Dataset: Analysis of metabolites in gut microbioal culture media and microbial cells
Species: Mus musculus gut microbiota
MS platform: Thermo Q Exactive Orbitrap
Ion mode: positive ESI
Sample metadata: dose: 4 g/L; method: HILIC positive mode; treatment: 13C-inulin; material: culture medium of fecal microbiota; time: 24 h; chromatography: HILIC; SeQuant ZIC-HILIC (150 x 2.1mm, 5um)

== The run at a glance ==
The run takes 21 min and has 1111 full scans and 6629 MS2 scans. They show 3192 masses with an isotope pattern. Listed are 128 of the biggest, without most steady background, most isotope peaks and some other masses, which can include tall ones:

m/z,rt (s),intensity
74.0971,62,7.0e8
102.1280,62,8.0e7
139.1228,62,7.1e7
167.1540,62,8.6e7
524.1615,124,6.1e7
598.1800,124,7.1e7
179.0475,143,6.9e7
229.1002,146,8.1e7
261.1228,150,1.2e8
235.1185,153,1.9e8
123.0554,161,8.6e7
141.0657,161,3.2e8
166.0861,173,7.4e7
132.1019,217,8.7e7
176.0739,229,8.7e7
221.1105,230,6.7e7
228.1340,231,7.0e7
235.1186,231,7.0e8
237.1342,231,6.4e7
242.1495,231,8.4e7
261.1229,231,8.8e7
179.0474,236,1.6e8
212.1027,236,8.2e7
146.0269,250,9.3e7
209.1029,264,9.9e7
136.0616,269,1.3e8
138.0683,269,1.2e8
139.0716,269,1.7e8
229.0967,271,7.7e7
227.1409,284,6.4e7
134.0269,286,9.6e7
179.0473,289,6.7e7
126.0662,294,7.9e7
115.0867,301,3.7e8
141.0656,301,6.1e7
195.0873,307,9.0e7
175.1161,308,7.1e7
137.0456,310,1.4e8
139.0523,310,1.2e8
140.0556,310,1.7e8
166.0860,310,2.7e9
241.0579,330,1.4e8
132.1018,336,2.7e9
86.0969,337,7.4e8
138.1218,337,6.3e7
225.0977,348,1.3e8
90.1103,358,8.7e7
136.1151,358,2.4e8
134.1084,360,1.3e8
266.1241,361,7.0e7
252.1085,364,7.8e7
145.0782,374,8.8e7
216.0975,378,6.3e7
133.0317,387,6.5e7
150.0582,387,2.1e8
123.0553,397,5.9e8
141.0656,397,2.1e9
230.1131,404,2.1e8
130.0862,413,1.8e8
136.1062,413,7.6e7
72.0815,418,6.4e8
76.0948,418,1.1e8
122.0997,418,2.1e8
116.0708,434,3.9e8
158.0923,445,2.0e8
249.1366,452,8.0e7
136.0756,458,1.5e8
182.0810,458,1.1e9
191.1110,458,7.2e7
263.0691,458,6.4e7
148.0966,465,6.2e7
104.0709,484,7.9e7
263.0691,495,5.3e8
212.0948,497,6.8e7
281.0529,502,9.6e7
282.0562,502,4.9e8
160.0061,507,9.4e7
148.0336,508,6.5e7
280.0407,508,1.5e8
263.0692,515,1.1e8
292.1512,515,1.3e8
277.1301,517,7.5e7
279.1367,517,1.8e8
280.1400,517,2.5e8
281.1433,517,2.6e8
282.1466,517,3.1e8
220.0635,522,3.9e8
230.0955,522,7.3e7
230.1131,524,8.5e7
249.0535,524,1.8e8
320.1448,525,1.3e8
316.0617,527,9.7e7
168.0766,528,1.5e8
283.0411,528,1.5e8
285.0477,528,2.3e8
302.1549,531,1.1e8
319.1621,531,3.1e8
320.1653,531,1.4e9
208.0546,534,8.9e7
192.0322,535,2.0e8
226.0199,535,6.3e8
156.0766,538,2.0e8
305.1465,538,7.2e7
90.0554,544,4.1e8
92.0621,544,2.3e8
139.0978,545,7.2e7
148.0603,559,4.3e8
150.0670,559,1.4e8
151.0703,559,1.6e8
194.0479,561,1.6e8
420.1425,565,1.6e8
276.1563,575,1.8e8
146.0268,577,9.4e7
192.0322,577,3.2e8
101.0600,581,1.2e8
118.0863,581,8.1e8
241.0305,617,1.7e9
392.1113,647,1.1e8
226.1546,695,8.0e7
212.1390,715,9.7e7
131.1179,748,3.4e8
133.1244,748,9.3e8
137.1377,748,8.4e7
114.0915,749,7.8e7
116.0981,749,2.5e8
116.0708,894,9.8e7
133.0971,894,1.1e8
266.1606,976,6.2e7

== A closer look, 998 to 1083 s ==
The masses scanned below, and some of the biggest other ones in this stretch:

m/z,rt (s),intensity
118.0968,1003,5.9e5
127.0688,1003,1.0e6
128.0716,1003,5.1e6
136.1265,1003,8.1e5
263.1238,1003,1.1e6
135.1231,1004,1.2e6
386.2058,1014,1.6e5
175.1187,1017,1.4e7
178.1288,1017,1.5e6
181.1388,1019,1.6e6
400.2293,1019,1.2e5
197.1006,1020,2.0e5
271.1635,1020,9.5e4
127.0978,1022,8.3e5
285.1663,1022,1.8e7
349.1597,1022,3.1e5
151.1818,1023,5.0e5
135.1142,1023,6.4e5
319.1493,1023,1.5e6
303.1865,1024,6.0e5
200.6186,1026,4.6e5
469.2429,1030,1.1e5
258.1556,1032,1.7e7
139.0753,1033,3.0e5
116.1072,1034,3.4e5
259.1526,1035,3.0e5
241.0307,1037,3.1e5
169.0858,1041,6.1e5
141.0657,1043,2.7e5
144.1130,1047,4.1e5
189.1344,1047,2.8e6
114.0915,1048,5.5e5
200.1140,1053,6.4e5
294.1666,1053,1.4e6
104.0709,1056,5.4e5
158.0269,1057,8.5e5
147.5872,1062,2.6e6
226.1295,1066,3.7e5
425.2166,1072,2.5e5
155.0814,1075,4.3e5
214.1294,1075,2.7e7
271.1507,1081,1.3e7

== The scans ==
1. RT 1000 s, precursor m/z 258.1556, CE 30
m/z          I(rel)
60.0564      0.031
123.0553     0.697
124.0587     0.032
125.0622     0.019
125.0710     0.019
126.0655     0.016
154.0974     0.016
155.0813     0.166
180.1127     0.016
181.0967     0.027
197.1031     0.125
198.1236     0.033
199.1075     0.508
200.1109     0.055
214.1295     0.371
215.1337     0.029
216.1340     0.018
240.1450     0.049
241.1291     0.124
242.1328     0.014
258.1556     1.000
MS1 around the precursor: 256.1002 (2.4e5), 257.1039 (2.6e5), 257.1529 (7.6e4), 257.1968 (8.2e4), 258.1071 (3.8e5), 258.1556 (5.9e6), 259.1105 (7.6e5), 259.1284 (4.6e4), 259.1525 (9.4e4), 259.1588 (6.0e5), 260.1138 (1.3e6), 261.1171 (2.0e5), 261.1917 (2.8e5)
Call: Assigned product ions: 214.1295 C8H16N5O2+, 199.1075 C9H15N2O3+, 155.0813 C7H11N2O2+, 123.0553 C6H7N2O+. C10H20N5O3+; most likely C10H19N5O3 as [M+H]+. No structure assigned.
Chance of each structure for C10H19N5O3 [M+H]+: 0.14 CC(O)C1NC(=O)C(CCCNC(=N)N)NC1=O (in silico) | 0.86 none of these

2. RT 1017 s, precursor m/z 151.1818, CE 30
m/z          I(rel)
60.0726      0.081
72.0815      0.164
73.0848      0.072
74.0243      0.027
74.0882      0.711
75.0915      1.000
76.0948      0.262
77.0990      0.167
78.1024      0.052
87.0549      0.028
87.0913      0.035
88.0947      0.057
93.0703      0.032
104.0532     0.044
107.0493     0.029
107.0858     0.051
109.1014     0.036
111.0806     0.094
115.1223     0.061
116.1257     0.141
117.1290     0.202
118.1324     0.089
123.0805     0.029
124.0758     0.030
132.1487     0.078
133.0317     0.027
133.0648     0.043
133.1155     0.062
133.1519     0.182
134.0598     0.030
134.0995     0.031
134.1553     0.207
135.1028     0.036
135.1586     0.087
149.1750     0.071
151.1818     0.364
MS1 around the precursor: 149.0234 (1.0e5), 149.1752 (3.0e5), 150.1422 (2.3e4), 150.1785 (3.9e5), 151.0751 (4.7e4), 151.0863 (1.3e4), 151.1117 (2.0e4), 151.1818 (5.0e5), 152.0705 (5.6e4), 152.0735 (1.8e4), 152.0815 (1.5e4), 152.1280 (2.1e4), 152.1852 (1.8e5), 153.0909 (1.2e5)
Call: Neutral losses: NH3 to 134.1553.

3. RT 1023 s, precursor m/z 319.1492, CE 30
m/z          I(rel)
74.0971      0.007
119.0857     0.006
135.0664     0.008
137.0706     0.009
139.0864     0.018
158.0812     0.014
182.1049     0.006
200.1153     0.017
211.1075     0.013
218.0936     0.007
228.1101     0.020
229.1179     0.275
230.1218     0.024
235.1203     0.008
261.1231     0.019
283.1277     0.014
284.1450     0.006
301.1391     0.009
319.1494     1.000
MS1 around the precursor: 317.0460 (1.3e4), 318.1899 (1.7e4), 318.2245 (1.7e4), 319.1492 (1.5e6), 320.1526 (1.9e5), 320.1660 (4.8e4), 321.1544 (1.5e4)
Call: C13H23N2O7+ fits the precursor's mass; [M+H]+ of C13H22N2O7. Structure not assigned.

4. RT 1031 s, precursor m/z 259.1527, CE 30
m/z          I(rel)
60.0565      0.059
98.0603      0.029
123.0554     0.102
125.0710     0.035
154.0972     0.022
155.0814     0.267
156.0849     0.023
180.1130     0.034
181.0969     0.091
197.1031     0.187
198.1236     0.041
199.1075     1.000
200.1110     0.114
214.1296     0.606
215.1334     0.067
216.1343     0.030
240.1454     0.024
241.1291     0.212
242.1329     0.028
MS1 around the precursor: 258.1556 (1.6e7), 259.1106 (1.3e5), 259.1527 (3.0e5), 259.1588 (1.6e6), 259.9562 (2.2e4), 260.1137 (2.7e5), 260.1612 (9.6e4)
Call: Fragments with one fitting formula: 123.0554 C6H7N2O+. The spectrum may be mixed.

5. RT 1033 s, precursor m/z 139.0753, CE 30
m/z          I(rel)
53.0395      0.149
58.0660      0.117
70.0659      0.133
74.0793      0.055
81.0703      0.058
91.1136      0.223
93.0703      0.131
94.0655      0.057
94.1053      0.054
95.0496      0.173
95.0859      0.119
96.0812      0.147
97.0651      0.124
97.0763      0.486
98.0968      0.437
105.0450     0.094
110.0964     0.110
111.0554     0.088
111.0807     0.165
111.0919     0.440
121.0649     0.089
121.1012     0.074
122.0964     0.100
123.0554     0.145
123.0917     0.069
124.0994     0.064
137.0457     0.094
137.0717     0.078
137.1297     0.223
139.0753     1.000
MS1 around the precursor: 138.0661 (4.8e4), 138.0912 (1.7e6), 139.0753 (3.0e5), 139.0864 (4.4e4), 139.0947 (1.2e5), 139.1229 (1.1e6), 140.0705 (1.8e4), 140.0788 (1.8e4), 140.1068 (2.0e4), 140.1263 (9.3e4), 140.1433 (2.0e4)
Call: Neutral losses: CO to 111.0807. Fragments with one fitting formula: 123.0554 C6H7N2O+, 111.0807 C7H11O+, 97.0763 C5H9N2+, 95.0496 C6H7O+, 93.0703 C7H9+. The spectrum may be mixed.

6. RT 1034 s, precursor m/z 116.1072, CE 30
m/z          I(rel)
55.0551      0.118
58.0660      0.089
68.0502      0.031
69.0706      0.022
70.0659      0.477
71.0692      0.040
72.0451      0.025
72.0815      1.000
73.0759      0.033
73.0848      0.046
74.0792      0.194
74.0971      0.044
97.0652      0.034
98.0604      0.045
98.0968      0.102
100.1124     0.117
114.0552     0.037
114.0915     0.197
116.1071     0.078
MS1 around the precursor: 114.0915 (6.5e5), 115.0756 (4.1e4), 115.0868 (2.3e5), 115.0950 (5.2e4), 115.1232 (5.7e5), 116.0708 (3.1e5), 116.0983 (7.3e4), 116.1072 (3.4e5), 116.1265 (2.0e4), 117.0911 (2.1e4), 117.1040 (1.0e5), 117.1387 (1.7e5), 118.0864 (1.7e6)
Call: Peaks explained: 98.0968 C6H12N+, 72.0815 C4H10N+, 70.0659 C4H8N+, 55.0551 C4H7+. The ion is C6H14NO+.

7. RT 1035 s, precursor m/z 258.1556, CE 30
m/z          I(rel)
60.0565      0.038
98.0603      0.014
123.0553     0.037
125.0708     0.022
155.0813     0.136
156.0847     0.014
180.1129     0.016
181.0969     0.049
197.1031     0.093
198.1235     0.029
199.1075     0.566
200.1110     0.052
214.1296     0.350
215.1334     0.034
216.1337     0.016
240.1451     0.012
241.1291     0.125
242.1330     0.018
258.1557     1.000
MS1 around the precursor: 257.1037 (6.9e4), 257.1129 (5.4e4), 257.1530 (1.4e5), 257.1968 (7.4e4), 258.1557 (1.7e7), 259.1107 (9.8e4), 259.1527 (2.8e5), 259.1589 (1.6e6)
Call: C10H20N5O3+; most likely C10H19N5O3 as [M+H]+. No structure assigned.
Chance of each structure for C10H19N5O3 [M+H]+: 0.13 CC(O)C1NC(=O)C(CCCNC(=N)N)NC1=O (in silico) | 0.87 none of these

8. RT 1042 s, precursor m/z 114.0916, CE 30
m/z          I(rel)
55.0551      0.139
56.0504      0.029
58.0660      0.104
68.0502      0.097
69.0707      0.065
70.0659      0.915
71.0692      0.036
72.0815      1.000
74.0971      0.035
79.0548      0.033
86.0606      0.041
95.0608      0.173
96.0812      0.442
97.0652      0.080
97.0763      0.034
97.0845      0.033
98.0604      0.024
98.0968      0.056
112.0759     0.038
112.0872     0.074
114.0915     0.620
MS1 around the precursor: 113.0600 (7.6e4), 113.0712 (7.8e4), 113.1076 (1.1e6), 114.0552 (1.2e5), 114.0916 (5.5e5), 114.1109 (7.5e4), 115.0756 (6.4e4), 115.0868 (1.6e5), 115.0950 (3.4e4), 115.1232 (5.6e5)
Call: Assigned ions: 96.0812 C6H10N+, 72.0815 C4H10N+, 70.0659 C4H8N+. C6H12NO+; most likely C6H11NO as [M+H]+. No structure assigned.

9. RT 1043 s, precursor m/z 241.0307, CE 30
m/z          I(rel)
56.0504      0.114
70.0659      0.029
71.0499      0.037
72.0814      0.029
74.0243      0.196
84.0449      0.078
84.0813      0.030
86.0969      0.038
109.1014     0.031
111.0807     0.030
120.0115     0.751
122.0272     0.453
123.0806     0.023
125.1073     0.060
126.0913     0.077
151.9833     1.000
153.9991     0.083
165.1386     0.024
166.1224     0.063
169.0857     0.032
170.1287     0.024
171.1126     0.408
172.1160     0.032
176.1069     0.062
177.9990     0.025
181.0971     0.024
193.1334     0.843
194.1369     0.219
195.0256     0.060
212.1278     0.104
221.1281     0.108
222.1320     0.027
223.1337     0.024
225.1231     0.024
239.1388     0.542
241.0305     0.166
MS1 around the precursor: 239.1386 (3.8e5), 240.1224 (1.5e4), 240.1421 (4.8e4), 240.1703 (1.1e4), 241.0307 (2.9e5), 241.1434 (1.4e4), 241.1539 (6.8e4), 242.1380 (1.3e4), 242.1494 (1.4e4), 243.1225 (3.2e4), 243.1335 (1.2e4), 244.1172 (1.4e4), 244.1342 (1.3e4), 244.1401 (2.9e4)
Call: [M+H]+ of C6H12N2O4S2; probably Cystine, NC(CSSCC(N)C(=O)O)C(=O)O or a near isomer.
Chance of each structure for C6H12N2O4S2 [M+H]+: 0.25 Cystine, NC(CSSCC(N)C(=O)O)C(=O)O | 0.75 none of these

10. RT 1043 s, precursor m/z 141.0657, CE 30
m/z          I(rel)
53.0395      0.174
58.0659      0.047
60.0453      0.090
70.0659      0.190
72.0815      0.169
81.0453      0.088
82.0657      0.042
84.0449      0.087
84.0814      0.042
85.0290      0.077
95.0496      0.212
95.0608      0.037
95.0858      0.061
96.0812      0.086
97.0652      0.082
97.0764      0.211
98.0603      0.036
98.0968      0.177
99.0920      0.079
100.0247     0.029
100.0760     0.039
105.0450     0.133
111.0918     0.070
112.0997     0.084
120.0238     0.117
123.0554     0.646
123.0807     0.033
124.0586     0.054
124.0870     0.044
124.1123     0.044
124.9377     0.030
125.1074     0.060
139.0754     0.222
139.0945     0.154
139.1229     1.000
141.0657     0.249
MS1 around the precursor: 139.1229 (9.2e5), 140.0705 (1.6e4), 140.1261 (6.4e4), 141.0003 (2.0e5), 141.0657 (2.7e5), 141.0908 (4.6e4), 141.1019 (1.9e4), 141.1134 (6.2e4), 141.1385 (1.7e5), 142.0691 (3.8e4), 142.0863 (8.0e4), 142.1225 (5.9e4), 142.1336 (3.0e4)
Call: Peaks explained: 123.0554 C6H7N2O+, 97.0764 C5H9N2+, 70.0659 C4H8N+. C6H9N2O2+; most likely C6H8N2O2 as [M+H]+. No structure assigned. The spectrum may be mixed.

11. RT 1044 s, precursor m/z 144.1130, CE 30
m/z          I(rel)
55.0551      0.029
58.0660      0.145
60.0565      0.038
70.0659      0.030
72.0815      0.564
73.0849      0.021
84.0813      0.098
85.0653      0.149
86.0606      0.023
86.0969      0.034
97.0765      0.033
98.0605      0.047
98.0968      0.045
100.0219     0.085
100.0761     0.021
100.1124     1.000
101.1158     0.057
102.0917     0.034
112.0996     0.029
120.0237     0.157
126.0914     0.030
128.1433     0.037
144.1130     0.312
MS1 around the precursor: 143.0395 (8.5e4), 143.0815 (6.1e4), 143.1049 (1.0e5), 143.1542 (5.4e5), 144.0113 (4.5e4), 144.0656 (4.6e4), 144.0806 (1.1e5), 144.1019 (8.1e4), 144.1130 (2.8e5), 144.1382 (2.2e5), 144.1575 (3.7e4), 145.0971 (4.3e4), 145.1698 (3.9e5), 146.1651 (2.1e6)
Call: The ion is C6H14N3O+. Possibly formed in the source. The spectrum may be mixed.

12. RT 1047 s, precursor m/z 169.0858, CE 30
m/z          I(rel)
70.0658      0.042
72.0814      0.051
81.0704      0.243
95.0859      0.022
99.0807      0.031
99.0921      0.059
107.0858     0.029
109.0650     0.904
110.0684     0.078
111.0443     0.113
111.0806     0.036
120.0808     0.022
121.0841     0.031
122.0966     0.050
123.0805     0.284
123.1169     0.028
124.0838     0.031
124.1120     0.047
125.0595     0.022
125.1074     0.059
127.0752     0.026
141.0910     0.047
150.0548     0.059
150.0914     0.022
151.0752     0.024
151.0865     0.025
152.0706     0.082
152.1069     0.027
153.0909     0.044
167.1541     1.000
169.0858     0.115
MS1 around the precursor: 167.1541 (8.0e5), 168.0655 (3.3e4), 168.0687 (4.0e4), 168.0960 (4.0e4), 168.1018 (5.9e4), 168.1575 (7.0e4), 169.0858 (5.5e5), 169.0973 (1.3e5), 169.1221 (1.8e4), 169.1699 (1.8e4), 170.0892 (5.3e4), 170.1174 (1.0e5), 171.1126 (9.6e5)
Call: Peaks explained: 141.0910 C8H13O2+, 123.0805 C8H11O+, 111.0443 C6H7O2+, 109.0650 C7H9O+, 81.0704 C6H9+. C9H13O3+; most likely C9H12O3 as [M+H]+. No structure assigned.

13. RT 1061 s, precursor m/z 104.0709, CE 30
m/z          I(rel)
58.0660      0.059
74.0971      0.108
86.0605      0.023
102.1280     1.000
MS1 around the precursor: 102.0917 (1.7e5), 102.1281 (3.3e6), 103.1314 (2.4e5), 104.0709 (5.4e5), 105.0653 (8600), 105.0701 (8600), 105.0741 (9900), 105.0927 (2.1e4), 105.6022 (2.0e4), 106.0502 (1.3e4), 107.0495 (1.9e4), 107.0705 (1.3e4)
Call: Best ion formula, uncertain: C4H10NO2+. Some main peaks are unassigned, so the spectrum may be mixed.

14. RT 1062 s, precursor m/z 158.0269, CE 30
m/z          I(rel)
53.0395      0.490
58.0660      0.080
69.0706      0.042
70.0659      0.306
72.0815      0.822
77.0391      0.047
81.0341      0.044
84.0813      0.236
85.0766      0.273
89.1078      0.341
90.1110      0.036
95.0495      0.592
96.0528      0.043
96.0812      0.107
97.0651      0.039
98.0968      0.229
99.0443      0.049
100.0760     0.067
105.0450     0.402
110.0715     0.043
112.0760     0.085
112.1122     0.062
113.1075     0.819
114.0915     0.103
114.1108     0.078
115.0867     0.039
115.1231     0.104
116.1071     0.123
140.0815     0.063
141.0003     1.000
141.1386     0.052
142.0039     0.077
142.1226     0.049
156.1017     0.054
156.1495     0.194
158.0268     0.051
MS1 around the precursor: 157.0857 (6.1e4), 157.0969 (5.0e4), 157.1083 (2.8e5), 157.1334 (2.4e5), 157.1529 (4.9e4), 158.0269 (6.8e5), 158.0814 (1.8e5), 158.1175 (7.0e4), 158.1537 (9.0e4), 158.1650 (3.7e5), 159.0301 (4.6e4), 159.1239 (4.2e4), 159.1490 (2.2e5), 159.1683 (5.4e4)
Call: [M+H]+ of C6H7NO2S; probably Benzenesulfonamide, NS(=O)(=O)c1ccccc1 or a near isomer. Some main peaks are unassigned, so the spectrum may be mixed. The spectrum may be mixed.

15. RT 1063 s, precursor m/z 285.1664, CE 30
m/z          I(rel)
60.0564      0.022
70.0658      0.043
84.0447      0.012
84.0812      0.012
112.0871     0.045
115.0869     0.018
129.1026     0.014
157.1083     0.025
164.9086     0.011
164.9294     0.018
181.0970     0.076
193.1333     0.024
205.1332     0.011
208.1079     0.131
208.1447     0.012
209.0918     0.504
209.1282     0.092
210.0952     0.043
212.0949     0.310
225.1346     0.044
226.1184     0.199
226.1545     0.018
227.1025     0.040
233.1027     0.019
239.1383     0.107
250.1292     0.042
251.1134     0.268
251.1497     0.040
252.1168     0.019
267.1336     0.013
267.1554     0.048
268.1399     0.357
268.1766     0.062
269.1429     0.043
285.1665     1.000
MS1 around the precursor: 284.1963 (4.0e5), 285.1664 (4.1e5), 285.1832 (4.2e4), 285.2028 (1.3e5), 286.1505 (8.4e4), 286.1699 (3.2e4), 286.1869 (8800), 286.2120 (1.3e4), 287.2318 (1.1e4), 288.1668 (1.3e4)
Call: Assigned ions: 268.1399 C11H18N5O3+, 226.1184 C10H16N3O3+, 225.1346 C10H17N4O2+, 208.1079 C10H14N3O2+, 181.0970 C9H13N2O2+, 112.0871 C5H10N3+. C11H21N6O3+; most likely C11H20N6O3 as [M+H]+. No structure assigned.

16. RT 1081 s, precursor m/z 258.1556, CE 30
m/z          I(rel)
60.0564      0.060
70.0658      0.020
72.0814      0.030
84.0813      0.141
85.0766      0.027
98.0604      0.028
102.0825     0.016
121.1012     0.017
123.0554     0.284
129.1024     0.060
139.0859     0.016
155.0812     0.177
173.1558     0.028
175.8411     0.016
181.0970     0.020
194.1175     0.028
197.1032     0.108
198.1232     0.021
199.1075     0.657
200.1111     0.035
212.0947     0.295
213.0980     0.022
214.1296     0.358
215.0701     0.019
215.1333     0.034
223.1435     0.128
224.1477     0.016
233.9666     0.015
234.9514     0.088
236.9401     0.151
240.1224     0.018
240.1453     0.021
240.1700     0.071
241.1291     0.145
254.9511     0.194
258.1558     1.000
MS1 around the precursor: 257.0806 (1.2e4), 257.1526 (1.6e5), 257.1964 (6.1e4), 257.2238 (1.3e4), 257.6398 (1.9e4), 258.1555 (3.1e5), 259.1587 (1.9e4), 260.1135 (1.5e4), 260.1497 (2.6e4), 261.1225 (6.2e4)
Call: Assigned ions: 214.1296 C8H16N5O2+, 199.1075 C9H15N2O3+, 155.0812 C7H11N2O2+, 123.0554 C6H7N2O+. C10H20N5O3+; most likely C10H19N5O3 as [M+H]+. No structure assigned.
Chance of each structure for C10H19N5O3 [M+H]+: 0.14 CC(O)C1NC(=O)C(CCCNC(=N)N)NC1=O (in silico) | 0.86 none of these

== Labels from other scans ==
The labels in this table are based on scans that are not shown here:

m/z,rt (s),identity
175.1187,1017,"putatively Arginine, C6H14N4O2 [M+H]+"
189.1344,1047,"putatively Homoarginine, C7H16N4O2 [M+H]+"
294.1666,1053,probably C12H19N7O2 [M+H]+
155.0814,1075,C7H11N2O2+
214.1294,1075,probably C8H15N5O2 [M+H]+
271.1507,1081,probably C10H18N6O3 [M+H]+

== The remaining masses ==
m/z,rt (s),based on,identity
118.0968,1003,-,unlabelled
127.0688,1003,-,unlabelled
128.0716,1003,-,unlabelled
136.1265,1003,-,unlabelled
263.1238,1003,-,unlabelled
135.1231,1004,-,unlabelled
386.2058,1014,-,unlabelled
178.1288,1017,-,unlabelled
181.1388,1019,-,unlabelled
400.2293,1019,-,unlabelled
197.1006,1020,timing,probably [M+Na]+ of the molecule that gives 175.1187 (putatively Arginine)
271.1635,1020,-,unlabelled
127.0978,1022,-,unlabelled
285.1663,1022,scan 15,probably C11H20N6O3 [M+H]+
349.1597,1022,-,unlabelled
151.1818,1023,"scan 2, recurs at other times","unlabelled (perhaps background, or a peak's tail)"
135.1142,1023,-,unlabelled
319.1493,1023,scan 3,probably C13H22N2O7 [M+H]+
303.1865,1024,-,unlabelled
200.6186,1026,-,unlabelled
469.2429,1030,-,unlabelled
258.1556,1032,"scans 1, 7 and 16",probably C10H19N5O3 [M+H]+
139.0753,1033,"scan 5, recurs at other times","unlabelled (perhaps background, or a peak's tail)"
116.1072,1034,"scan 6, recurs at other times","C6H14NO+ (perhaps background, or a peak's tail)"
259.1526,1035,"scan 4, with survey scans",probably an isotope peak of 258.1556
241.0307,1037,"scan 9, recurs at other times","likely Cystine or an isomer, C6H12N2O4S2 [M+H]+ (perhaps background, or a peak's tail)"
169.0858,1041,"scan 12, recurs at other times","probably C9H12O3 [M+H]+ (perhaps background, or a peak's tail)"
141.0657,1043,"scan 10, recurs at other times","probably C6H8N2O2 [M+H]+ (the spectrum may be mixed) (perhaps background, or a peak's tail)"
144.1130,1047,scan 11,probably C6H14N3O+ (the spectrum may be mixed)
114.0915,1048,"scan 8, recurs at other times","probably C6H11NO [M+H]+ (perhaps background, or a peak's tail)"
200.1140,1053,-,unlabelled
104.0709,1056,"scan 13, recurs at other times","tentatively C4H10NO2+ (the spectrum may be mixed) (perhaps background, or a peak's tail)"
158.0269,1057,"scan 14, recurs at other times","likely Benzenesulfonamide or an isomer, C6H7NO2S [M+H]+ (the spectrum may be mixed) (perhaps background, or a peak's tail)"
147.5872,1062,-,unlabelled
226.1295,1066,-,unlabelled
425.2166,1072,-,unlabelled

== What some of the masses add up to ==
- At 1017 s, 2 masses probably come from one molecule, putatively Arginine (C6H14N4O2): 175.1187 [M+H]+ and 197.1006 [M+Na]+.